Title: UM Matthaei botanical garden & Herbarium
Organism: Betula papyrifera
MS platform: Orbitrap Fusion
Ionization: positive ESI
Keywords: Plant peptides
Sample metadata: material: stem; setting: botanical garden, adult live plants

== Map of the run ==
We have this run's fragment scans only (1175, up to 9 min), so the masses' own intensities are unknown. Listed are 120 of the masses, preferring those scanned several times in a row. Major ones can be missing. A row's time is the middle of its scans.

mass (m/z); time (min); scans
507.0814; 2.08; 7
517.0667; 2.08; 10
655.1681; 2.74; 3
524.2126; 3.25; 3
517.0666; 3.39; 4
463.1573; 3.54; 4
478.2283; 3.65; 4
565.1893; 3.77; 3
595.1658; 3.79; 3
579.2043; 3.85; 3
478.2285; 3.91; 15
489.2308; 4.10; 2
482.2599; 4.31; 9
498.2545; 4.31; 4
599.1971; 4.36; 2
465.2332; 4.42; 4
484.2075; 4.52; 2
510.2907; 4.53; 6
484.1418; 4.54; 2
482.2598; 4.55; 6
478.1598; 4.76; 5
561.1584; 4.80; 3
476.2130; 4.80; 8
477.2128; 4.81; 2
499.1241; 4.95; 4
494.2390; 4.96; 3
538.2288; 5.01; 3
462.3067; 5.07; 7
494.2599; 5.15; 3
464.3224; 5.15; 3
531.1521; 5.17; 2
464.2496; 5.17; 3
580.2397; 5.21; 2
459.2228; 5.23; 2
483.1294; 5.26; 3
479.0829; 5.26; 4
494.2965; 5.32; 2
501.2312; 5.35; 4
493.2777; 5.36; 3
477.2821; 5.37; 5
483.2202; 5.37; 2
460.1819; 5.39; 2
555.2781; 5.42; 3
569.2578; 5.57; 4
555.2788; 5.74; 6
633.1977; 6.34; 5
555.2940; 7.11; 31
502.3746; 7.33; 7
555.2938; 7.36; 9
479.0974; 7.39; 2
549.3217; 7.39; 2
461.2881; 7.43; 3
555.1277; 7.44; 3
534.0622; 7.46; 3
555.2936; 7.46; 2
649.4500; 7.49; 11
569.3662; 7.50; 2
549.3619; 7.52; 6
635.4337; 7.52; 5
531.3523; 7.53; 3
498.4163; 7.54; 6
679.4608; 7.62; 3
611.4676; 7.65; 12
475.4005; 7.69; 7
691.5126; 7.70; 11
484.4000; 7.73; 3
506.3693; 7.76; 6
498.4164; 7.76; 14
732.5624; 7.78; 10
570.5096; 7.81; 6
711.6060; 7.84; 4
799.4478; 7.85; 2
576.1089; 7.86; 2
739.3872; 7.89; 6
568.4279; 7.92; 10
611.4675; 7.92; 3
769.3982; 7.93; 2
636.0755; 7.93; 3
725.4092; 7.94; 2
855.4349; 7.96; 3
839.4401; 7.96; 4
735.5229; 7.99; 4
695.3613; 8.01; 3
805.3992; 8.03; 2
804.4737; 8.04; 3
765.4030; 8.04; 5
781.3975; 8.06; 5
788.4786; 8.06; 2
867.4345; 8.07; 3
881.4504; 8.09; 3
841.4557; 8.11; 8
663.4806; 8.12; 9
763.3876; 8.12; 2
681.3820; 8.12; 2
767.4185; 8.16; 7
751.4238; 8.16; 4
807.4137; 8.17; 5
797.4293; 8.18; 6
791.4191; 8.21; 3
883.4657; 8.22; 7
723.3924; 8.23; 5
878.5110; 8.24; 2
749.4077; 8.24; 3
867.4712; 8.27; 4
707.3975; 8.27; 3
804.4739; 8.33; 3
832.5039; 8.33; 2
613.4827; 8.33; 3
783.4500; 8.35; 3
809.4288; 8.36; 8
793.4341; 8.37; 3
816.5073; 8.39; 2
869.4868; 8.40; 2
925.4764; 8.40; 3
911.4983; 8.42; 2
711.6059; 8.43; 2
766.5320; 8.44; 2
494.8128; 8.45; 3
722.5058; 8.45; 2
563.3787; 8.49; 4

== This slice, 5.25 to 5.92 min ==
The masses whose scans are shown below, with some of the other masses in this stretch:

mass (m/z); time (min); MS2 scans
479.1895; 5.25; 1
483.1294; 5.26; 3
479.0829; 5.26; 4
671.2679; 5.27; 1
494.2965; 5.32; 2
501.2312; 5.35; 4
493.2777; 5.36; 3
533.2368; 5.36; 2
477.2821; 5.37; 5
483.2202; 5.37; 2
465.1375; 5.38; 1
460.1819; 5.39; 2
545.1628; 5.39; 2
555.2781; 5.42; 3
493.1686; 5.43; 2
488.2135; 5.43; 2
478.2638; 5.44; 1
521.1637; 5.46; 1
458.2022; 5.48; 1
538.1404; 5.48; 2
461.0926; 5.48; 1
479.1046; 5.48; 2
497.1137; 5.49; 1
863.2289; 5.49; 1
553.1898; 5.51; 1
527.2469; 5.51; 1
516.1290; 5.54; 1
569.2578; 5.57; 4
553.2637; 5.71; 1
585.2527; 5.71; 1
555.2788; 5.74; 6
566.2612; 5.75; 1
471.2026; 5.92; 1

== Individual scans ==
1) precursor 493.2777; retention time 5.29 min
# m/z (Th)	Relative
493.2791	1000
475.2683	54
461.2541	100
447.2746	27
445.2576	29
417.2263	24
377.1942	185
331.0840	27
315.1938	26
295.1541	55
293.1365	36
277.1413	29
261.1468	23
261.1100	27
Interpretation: Tentative composition C25H42NaO8+. A better scan would help confirm this.
Assigned peaks: m/z 261.1100 C13H18NaO4+; m/z 261.1468 C14H22NaO3+; m/z 277.1413 C14H22NaO4+; m/z 293.1365 C14H22NaO5+; m/z 295.1541 C16H23O5+; m/z 315.1938 C18H28NaO3+; m/z 377.1942 C19H30NaO6+; m/z 445.2576 C24H38NaO6+ (loss of CH4O2); m/z 475.2683 C25H40NaO7+ (loss of H2O); m/z 493.2791 C25H42NaO8+ (precursor)

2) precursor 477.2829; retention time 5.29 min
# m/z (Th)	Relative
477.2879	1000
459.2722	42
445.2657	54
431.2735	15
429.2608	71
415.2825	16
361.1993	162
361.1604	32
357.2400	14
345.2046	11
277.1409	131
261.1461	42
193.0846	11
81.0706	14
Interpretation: Neutral losses: H2O to 459.2722. Fragments with one fitting formula: 81.0706 C6H9+.

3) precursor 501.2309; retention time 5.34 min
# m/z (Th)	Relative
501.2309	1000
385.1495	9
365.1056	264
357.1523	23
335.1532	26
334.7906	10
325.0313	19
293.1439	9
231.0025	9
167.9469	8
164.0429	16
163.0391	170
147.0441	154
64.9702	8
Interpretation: Tentative composition C22H38NaO11+. A better scan would help confirm this.
Assigned peaks: m/z 147.0441 C9H7O2+; m/z 163.0391 C9H7O3+; m/z 357.1523 C15H26NaO8+; m/z 365.1056 C12H22NaO11+; m/z 501.2309 C22H38NaO11+ (precursor)

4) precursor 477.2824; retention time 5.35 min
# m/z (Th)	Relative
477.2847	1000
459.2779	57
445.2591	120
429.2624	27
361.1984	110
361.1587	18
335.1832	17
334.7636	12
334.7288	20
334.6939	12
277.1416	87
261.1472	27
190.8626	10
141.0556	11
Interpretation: Tentative composition C25H42NaO7+.
Assigned peaks: m/z 141.0556 C7H9O3+; m/z 261.1472 C14H22NaO3+; m/z 277.1416 C14H22NaO4+; m/z 335.1832 C17H28NaO5+; m/z 361.1984 C19H30NaO5+; m/z 429.2624 C24H38NaO5+ (loss of CH4O2); m/z 477.2847 C25H42NaO7+ (precursor)

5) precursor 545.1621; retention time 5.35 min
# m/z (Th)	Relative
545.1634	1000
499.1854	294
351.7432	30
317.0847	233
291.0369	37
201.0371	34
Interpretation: Tentative composition C25H30NaO12+.

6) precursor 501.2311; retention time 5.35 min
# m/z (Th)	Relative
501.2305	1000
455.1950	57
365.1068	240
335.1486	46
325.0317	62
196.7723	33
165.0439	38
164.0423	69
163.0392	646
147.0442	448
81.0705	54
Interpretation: Tentative composition C22H38NaO11+. A better scan would help confirm this.
Assigned peaks: m/z 81.0705 C6H9+; m/z 147.0442 C9H7O2+; m/z 163.0392 C9H7O3+; m/z 335.1486 C16H24NaO6+; m/z 501.2305 C22H38NaO11+ (precursor)

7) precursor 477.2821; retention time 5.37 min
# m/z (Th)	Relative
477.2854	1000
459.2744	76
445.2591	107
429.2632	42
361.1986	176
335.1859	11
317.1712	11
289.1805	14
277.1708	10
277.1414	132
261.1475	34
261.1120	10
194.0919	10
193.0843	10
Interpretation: Ion C25H42NaO7+, likely [M+Na]+ of C25H42O7; structure open.
Assigned peaks: m/z 193.0843 C9H14NaO3+; m/z 261.1120 C15H17O4+; m/z 277.1414 C14H22NaO4+; m/z 289.1805 C18H25O3+; m/z 317.1712 C17H26NaO4+; m/z 335.1859 C19H27O5+; m/z 361.1986 C19H30NaO5+; m/z 429.2632 C24H38NaO5+ (loss of CH4O2); m/z 459.2744 C25H40NaO6+ (loss of H2O); m/z 477.2854 C25H42NaO7+ (precursor)

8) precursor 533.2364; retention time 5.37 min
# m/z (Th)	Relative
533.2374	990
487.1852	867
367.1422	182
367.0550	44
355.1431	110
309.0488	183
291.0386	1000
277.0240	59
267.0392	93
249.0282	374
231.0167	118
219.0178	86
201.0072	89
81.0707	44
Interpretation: Tentative composition C28H37O10+. A better scan would help confirm this. Some main peaks are unassigned, so the spectrum may be mixed.

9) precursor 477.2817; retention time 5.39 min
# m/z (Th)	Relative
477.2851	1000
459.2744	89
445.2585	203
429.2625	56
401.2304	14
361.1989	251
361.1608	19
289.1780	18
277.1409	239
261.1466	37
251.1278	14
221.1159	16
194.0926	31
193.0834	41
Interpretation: Ion C25H42NaO7+, likely [M+Na]+ of C25H42O7; structure open.
Assigned peaks: m/z 193.0834 C9H14NaO3+; m/z 221.1159 C11H18NaO3+; m/z 251.1278 C14H19O4+; m/z 261.1466 C14H22NaO3+; m/z 277.1409 C14H22NaO4+; m/z 289.1780 C16H26NaO3+; m/z 361.1608 C18H26NaO6+; m/z 361.1989 C19H30NaO5+; m/z 401.2304 C22H34NaO5+ (loss of C3H8O2); m/z 429.2625 C24H38NaO5+ (loss of CH4O2); m/z 445.2585 C24H38NaO6+ (loss of CH4O); m/z 459.2744 C25H40NaO6+ (loss of H2O); m/z 477.2851 C25H42NaO7+ (precursor)

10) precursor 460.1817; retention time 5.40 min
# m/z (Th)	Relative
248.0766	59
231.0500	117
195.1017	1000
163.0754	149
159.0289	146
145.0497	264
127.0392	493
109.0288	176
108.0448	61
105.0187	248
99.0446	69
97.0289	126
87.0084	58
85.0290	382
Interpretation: Ion C20H30NO11+, likely [M+NH4]+ of C20H26O11; structure open.
Ranked candidates for C20H26O11 [M+NH4]+: C=CCc1cc(OC)c(OC2OC(COC(=O)CC(=O)O)C(O)C(O)C2O)c(OC)c1 (in silico), p=0.11; none of these, p=0.89
Assigned peaks: m/z 85.0290 C4H5O2+; m/z 87.0084 C3H3O3+; m/z 97.0289 C5H5O2+; m/z 99.0446 C5H7O2+; m/z 105.0187 C3H5O4+; m/z 109.0288 C6H5O2+; m/z 127.0392 C6H7O3+; m/z 145.0497 C6H9O4+; m/z 159.0289 C6H7O5+; m/z 163.0754 C10H11O2+; m/z 195.1017 C11H15O3+; m/z 231.0500 C9H11O7+; m/z 248.0766 C9H14NO7+

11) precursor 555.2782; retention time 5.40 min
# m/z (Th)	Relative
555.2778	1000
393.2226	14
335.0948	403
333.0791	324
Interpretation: Ion C26H44NaO11+, likely [M+Na]+ of C26H44O11; structure open.
Assigned peaks: m/z 333.0791 C11H18NaO10+; m/z 335.0948 C11H20NaO10+; m/z 555.2778 C26H44NaO11+ (precursor)

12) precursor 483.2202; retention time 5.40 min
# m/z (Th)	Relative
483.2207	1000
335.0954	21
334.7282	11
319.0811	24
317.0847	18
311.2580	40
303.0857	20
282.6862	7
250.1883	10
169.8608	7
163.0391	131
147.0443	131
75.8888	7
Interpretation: Tentative composition C24H35O10+. A better scan would help confirm this.
Assigned peaks: m/z 147.0443 C9H7O2+; m/z 163.0391 C9H7O3+; m/z 483.2207 C24H35O10+ (precursor)

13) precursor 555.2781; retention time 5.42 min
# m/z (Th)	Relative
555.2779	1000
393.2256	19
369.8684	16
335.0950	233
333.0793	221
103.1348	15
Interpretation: Composition C26H44NaO11+; not identified further. Class: Prenol lipids.
Assigned peaks: m/z 333.0793 C11H18NaO10+; m/z 335.0950 C11H20NaO10+; m/z 393.2256 C20H34NaO6+; m/z 555.2779 C26H44NaO11+ (precursor)

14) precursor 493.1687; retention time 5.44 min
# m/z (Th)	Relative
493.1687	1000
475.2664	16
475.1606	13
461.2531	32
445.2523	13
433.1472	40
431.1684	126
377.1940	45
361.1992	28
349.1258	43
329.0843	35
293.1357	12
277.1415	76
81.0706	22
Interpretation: Ion C22H30NaO11+, likely [M+Na]+ of C22H30O11; structure open.
Ranked candidates for C22H30O11 [M+Na]+: C=CCc1ccc(OC2OC(COC(=O)CC(C)(O)CC(=O)O)C(O)C(O)C2O)c(OC)c1 (in silico), p=0.11; none of these, p=0.89
Assigned peaks: m/z 81.0706 C6H9+; m/z 277.1415 C14H22NaO4+; m/z 293.1357 C14H22NaO5+; m/z 329.0843 C12H18NaO9+; m/z 349.1258 C16H22NaO7+; m/z 361.1992 C19H30NaO5+; m/z 377.1940 C19H30NaO6+; m/z 431.1684 C21H28NaO8+ (loss of CH2O3); m/z 433.1472 C20H26NaO9+ (loss of C2H4O2); m/z 493.1687 C22H30NaO11+ (precursor)

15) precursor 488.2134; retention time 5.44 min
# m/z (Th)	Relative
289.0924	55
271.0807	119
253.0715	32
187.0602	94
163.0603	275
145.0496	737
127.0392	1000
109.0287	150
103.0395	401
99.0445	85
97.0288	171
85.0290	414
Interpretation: Elutes with scan 14, and the two masses fit one molecule, C22H30O11, as [M+Na]+ there and [M+NH4]+ here. So this ion is probably C22H34NO11+.
Ranked candidates for C22H30O11 [M+NH4]+: C=CCc1ccc(OC2OC(COC(=O)CC(C)(O)CC(=O)O)C(O)C(O)C2O)c(OC)c1 (in silico), p=0.15; none of these, p=0.85
Assigned peaks: m/z 85.0290 C4H5O2+; m/z 97.0288 C5H5O2+; m/z 99.0445 C5H7O2+; m/z 103.0395 C4H7O3+; m/z 109.0287 C6H5O2+; m/z 127.0392 C6H7O3+; m/z 145.0496 C6H9O4+; m/z 163.0603 C6H11O5+; m/z 187.0602 C8H11O5+; m/z 271.0807 C12H15O7+; m/z 289.0924 C12H17O8+

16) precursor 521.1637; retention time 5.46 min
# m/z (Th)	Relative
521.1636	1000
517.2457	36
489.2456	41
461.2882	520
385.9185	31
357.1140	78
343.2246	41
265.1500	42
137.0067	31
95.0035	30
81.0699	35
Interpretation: Tentative composition C23H30NaO12+. A better scan would help confirm this.

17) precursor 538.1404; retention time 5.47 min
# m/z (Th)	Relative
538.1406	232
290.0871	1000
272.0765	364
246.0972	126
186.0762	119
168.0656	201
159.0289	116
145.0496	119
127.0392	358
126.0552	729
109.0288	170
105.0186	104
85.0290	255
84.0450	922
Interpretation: Tentative composition C20H28NO16+.
Assigned peaks: m/z 84.0450 C4H6NO+; m/z 85.0290 C4H5O2+; m/z 105.0186 C3H5O4+; m/z 109.0288 C6H5O2+; m/z 126.0552 C6H8NO2+; m/z 127.0392 C6H7O3+; m/z 145.0496 C6H9O4+; m/z 159.0289 C6H7O5+; m/z 168.0656 C8H10NO3+; m/z 186.0762 C8H12NO4+; m/z 246.0972 C10H16NO6+; m/z 272.0765 C11H14NO7+; m/z 290.0871 C11H16NO8+; m/z 538.1406 C20H28NO16+ (precursor)

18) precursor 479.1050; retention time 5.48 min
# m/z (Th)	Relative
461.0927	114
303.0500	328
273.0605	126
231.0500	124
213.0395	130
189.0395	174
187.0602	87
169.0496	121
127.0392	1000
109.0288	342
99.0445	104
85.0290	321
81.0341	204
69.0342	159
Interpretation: Ion C18H23O15+, likely [M+H]+ of C18H22O15; structure open.
Assigned peaks: m/z 69.0342 C4H5O+; m/z 81.0341 C5H5O+; m/z 85.0290 C4H5O2+; m/z 99.0445 C5H7O2+; m/z 109.0288 C6H5O2+; m/z 127.0392 C6H7O3+; m/z 169.0496 C8H9O4+; m/z 187.0602 C8H11O5+; m/z 189.0395 C7H9O6+; m/z 213.0395 C9H9O6+; m/z 231.0500 C9H11O7+; m/z 273.0605 C11H13O8+; m/z 303.0500 C15H11O7+; m/z 461.0927 C18H21O14+ (loss of H2O)

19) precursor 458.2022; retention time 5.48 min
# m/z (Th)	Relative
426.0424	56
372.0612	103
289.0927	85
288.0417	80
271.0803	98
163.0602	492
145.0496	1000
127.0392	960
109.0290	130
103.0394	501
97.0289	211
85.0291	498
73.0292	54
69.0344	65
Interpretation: Ion C21H32NO10+, likely [M+NH4]+ of C21H28O10; structure open.
Ranked candidates for C21H28O10 [M+NH4]+: C=CCc1ccc(OC2OC(COC(=O)CC(C)(O)CC(=O)O)C(O)C(O)C2O)cc1 (in silico), p=0.11; Longumoside B, CC(CC(=O)O)(CC(=O)O)OCC1OC(OCC=Cc2ccccc2)C(O)C(O)C1O, p=0.05; none of these, p=0.84
Assigned peaks: m/z 69.0344 C4H5O+; m/z 73.0292 C3H5O2+; m/z 85.0291 C4H5O2+; m/z 97.0289 C5H5O2+; m/z 103.0394 C4H7O3+; m/z 109.0290 C6H5O2+; m/z 127.0392 C6H7O3+; m/z 145.0496 C6H9O4+; m/z 163.0602 C6H11O5+; m/z 271.0803 C12H15O7+; m/z 289.0927 C12H17O8+

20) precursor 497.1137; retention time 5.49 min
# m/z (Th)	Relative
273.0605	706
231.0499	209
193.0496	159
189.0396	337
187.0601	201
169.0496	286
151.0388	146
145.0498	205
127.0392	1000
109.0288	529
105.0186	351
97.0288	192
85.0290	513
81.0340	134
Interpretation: Tentative composition C18H25O16+.
Assigned peaks: m/z 81.0340 C5H5O+; m/z 85.0290 C4H5O2+; m/z 97.0288 C5H5O2+; m/z 105.0186 C3H5O4+; m/z 109.0288 C6H5O2+; m/z 127.0392 C6H7O3+; m/z 145.0498 C6H9O4+; m/z 151.0388 C8H7O3+; m/z 169.0496 C8H9O4+; m/z 187.0601 C8H11O5+; m/z 189.0396 C7H9O6+; m/z 193.0496 C10H9O4+; m/z 231.0499 C9H11O7+; m/z 273.0605 C11H13O8+

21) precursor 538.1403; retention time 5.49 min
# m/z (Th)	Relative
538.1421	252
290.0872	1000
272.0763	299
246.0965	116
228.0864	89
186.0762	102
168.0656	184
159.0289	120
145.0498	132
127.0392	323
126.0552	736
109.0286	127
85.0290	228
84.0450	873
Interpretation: Tentative composition C20H28NO16+.
Assigned peaks: m/z 84.0450 C4H6NO+; m/z 85.0290 C4H5O2+; m/z 109.0286 C6H5O2+; m/z 126.0552 C6H8NO2+; m/z 127.0392 C6H7O3+; m/z 145.0498 C6H9O4+; m/z 159.0289 C6H7O5+; m/z 168.0656 C8H10NO3+; m/z 186.0762 C8H12NO4+; m/z 228.0864 C10H14NO5+; m/z 246.0965 C10H16NO6+; m/z 272.0763 C11H14NO7+; m/z 290.0872 C11H16NO8+; m/z 538.1421 C20H28NO16+ (precursor)

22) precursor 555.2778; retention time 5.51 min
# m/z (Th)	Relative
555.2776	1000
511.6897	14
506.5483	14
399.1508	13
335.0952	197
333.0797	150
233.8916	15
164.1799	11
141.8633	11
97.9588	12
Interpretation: Tentative composition C26H44NaO11+.
Assigned peaks: m/z 333.0797 C11H18NaO10+; m/z 335.0952 C11H20NaO10+; m/z 555.2776 C26H44NaO11+ (precursor)

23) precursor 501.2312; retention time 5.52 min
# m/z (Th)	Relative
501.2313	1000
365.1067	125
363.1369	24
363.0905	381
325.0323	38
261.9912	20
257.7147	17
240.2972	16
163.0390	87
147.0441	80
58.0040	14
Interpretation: Tentative composition C22H38NaO11+.
Assigned peaks: m/z 147.0441 C9H7O2+; m/z 163.0390 C9H7O3+; m/z 363.0905 C12H20NaO11+; m/z 501.2313 C22H38NaO11+ (precursor)

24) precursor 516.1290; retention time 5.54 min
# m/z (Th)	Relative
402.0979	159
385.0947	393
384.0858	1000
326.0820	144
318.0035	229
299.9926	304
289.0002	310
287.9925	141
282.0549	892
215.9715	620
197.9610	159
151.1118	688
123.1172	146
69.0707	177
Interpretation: Neutral losses: C5H8O4 to 384.0858. Fragments with one fitting formula: 151.1118 C10H15O+, 123.1172 C9H15+, 69.0707 C5H9+. Candidate ion formulas, none certain: C20H26N3O11S+, score 0.23.

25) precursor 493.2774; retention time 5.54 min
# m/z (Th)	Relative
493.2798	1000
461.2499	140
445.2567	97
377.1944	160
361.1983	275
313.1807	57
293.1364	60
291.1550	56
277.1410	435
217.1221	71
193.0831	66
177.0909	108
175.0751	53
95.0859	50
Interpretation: Tentative composition C25H42NaO8+.
Assigned peaks: m/z 95.0859 C7H11+; m/z 175.0751 C11H11O2+; m/z 177.0909 C11H13O2+; m/z 193.0831 C9H14NaO3+; m/z 217.1221 C14H17O2+; m/z 277.1410 C14H22NaO4+; m/z 293.1364 C14H22NaO5+; m/z 361.1983 C19H30NaO5+; m/z 377.1944 C19H30NaO6+; m/z 445.2567 C24H38NaO6+ (loss of CH4O2); m/z 461.2499 C24H38NaO7+ (loss of CH4O); m/z 493.2798 C25H42NaO8+ (precursor)

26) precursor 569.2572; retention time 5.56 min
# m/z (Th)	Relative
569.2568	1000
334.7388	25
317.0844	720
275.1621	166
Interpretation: Tentative composition C26H42NaO12+.
Assigned peaks: m/z 275.1621 C15H24NaO3+; m/z 317.0844 C11H18NaO9+; m/z 569.2568 C26H42NaO12+ (precursor)

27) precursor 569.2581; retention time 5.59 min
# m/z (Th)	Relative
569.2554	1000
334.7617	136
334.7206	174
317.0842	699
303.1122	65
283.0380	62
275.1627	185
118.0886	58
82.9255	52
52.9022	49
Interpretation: Tentative composition C26H42NaO12+.
Assigned peaks: m/z 275.1627 C15H24NaO3+; m/z 317.0842 C11H18NaO9+; m/z 569.2554 C26H42NaO12+ (precursor)

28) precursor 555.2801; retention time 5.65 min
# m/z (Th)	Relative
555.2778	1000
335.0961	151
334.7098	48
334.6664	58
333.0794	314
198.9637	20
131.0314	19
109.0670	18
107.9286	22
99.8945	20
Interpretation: Tentative composition C26H44NaO11+. A better scan would help confirm this.
Assigned peaks: m/z 131.0314 C3H8NaO4+; m/z 333.0794 C11H18NaO10+; m/z 555.2778 C26H44NaO11+ (precursor)

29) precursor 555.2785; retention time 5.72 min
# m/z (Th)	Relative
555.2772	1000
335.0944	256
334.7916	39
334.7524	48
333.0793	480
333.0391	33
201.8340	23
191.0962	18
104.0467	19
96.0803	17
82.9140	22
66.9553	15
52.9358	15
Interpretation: Tentative composition C26H44NaO11+. A better scan would help confirm this.
Assigned peaks: m/z 333.0793 C11H18NaO10+; m/z 335.0944 C11H20NaO10+; m/z 555.2772 C26H44NaO11+ (precursor)

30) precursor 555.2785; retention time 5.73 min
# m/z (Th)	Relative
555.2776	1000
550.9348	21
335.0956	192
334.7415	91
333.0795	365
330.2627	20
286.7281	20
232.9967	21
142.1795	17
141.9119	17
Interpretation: Tentative composition C26H44NaO11+. A better scan would help confirm this.
Assigned peaks: m/z 333.0795 C11H18NaO10+; m/z 335.0956 C11H20NaO10+; m/z 555.2776 C26H44NaO11+ (precursor)

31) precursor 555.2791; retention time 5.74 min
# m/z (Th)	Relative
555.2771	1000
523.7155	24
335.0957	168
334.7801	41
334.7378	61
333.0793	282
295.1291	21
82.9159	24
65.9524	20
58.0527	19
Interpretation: Tentative composition C26H44NaO11+. A better scan would help confirm this.
Assigned peaks: m/z 333.0793 C11H18NaO10+; m/z 335.0957 C11H20NaO10+; m/z 555.2771 C26H44NaO11+ (precursor)

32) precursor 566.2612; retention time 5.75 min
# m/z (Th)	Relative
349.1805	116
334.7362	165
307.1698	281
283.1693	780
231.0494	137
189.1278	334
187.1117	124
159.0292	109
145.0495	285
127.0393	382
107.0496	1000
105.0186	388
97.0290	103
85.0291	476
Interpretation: Ion C28H40NO11+, likely [M+NH4]+ of C28H36O11; structure open.
Ranked candidates for C28H36O11 [M+NH4]+: O=C(O)CC(=O)OCC1OC(OC(CCCCc2ccc(O)cc2)CCc2ccc(O)cc2)C(O)C(O)C1O (in silico), p=0.16; none of these, p=0.84
Assigned peaks: m/z 85.0291 C4H5O2+; m/z 97.0290 C5H5O2+; m/z 105.0186 C3H5O4+; m/z 107.0496 C7H7O+; m/z 127.0393 C6H7O3+; m/z 145.0495 C6H9O4+; m/z 159.0292 C6H7O5+; m/z 187.1117 C13H15O+; m/z 189.1278 C13H17O+; m/z 231.0494 C9H11O7+; m/z 283.1693 C19H23O2+; m/z 307.1698 C21H23O2+

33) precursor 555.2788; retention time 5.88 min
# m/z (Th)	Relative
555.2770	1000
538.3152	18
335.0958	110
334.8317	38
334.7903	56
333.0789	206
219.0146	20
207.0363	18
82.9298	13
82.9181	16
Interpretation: Ion C26H44NaO11+, likely [M+Na]+ of C26H44O11; structure open. A better scan would help confirm this.
Assigned peaks: m/z 219.0146 C7H7O8+; m/z 333.0789 C11H18NaO10+; m/z 335.0958 C11H20NaO10+; m/z 555.2770 C26H44NaO11+ (precursor)

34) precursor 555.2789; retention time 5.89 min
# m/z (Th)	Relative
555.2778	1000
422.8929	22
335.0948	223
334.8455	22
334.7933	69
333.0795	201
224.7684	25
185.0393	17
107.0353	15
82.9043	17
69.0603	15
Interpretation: Ion C26H44NaO11+, likely [M+Na]+ of C26H44O11; structure open. A better scan would help confirm this.
Assigned peaks: m/z 333.0795 C11H18NaO10+; m/z 335.0948 C11H20NaO10+; m/z 555.2778 C26H44NaO11+ (precursor)

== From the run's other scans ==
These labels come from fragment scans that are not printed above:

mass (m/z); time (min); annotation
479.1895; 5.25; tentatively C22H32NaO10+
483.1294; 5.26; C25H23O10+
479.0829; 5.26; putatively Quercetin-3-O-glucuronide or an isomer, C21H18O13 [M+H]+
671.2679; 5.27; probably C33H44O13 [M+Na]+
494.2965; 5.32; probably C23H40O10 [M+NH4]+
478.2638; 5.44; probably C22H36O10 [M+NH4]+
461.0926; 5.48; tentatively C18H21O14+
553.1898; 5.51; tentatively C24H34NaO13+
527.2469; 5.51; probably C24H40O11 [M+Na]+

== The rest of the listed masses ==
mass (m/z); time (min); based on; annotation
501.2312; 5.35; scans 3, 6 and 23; tentatively C22H38NaO11+
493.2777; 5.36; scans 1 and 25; tentatively C25H42NaO8+
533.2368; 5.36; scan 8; tentatively C28H37O10+ (the spectrum may be mixed)
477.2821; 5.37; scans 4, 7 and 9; probably C25H42O7 [M+Na]+
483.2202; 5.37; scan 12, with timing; tentatively C24H35O10+, though it may just be [M+Na]+ of the molecule that gives 478.2638 (C22H36O10)
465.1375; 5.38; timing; probably [M+Na]+ of the molecule that gives 460.1819 (C20H26O11)
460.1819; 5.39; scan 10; probably C20H26O11 [M+NH4]+
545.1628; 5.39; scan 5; tentatively C25H30NaO12+
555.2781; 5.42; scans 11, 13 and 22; probably C26H44O11 [M+Na]+
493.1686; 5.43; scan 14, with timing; probably [M+Na]+ of the molecule that gives 488.2135 (C22H30O11)
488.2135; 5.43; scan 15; probably C22H30O11 [M+NH4]+
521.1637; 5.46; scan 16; tentatively C23H30NaO12+
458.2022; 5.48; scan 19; probably C21H28O10 [M+NH4]+
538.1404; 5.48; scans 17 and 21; tentatively C20H28NO16+
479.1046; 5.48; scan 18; probably C18H22O15 [M+H]+
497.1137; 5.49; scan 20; tentatively C18H25O16+
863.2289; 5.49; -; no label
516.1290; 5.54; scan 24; no label
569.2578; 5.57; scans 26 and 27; tentatively C26H42NaO12+
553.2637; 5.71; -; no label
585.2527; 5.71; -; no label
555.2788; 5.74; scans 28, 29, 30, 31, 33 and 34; probably C26H44O11 [M+Na]+
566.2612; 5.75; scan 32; probably C28H36O11 [M+NH4]+
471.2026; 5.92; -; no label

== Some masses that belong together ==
- At 5.39 min, 2 masses probably come from one molecule, C20H26O11: 460.1819 [M+NH4]+ and 465.1375 [M+Na]+.
- At 5.43 min, 2 masses probably come from one molecule, C22H30O11: 488.2135 [M+NH4]+ and 493.1686 [M+Na]+.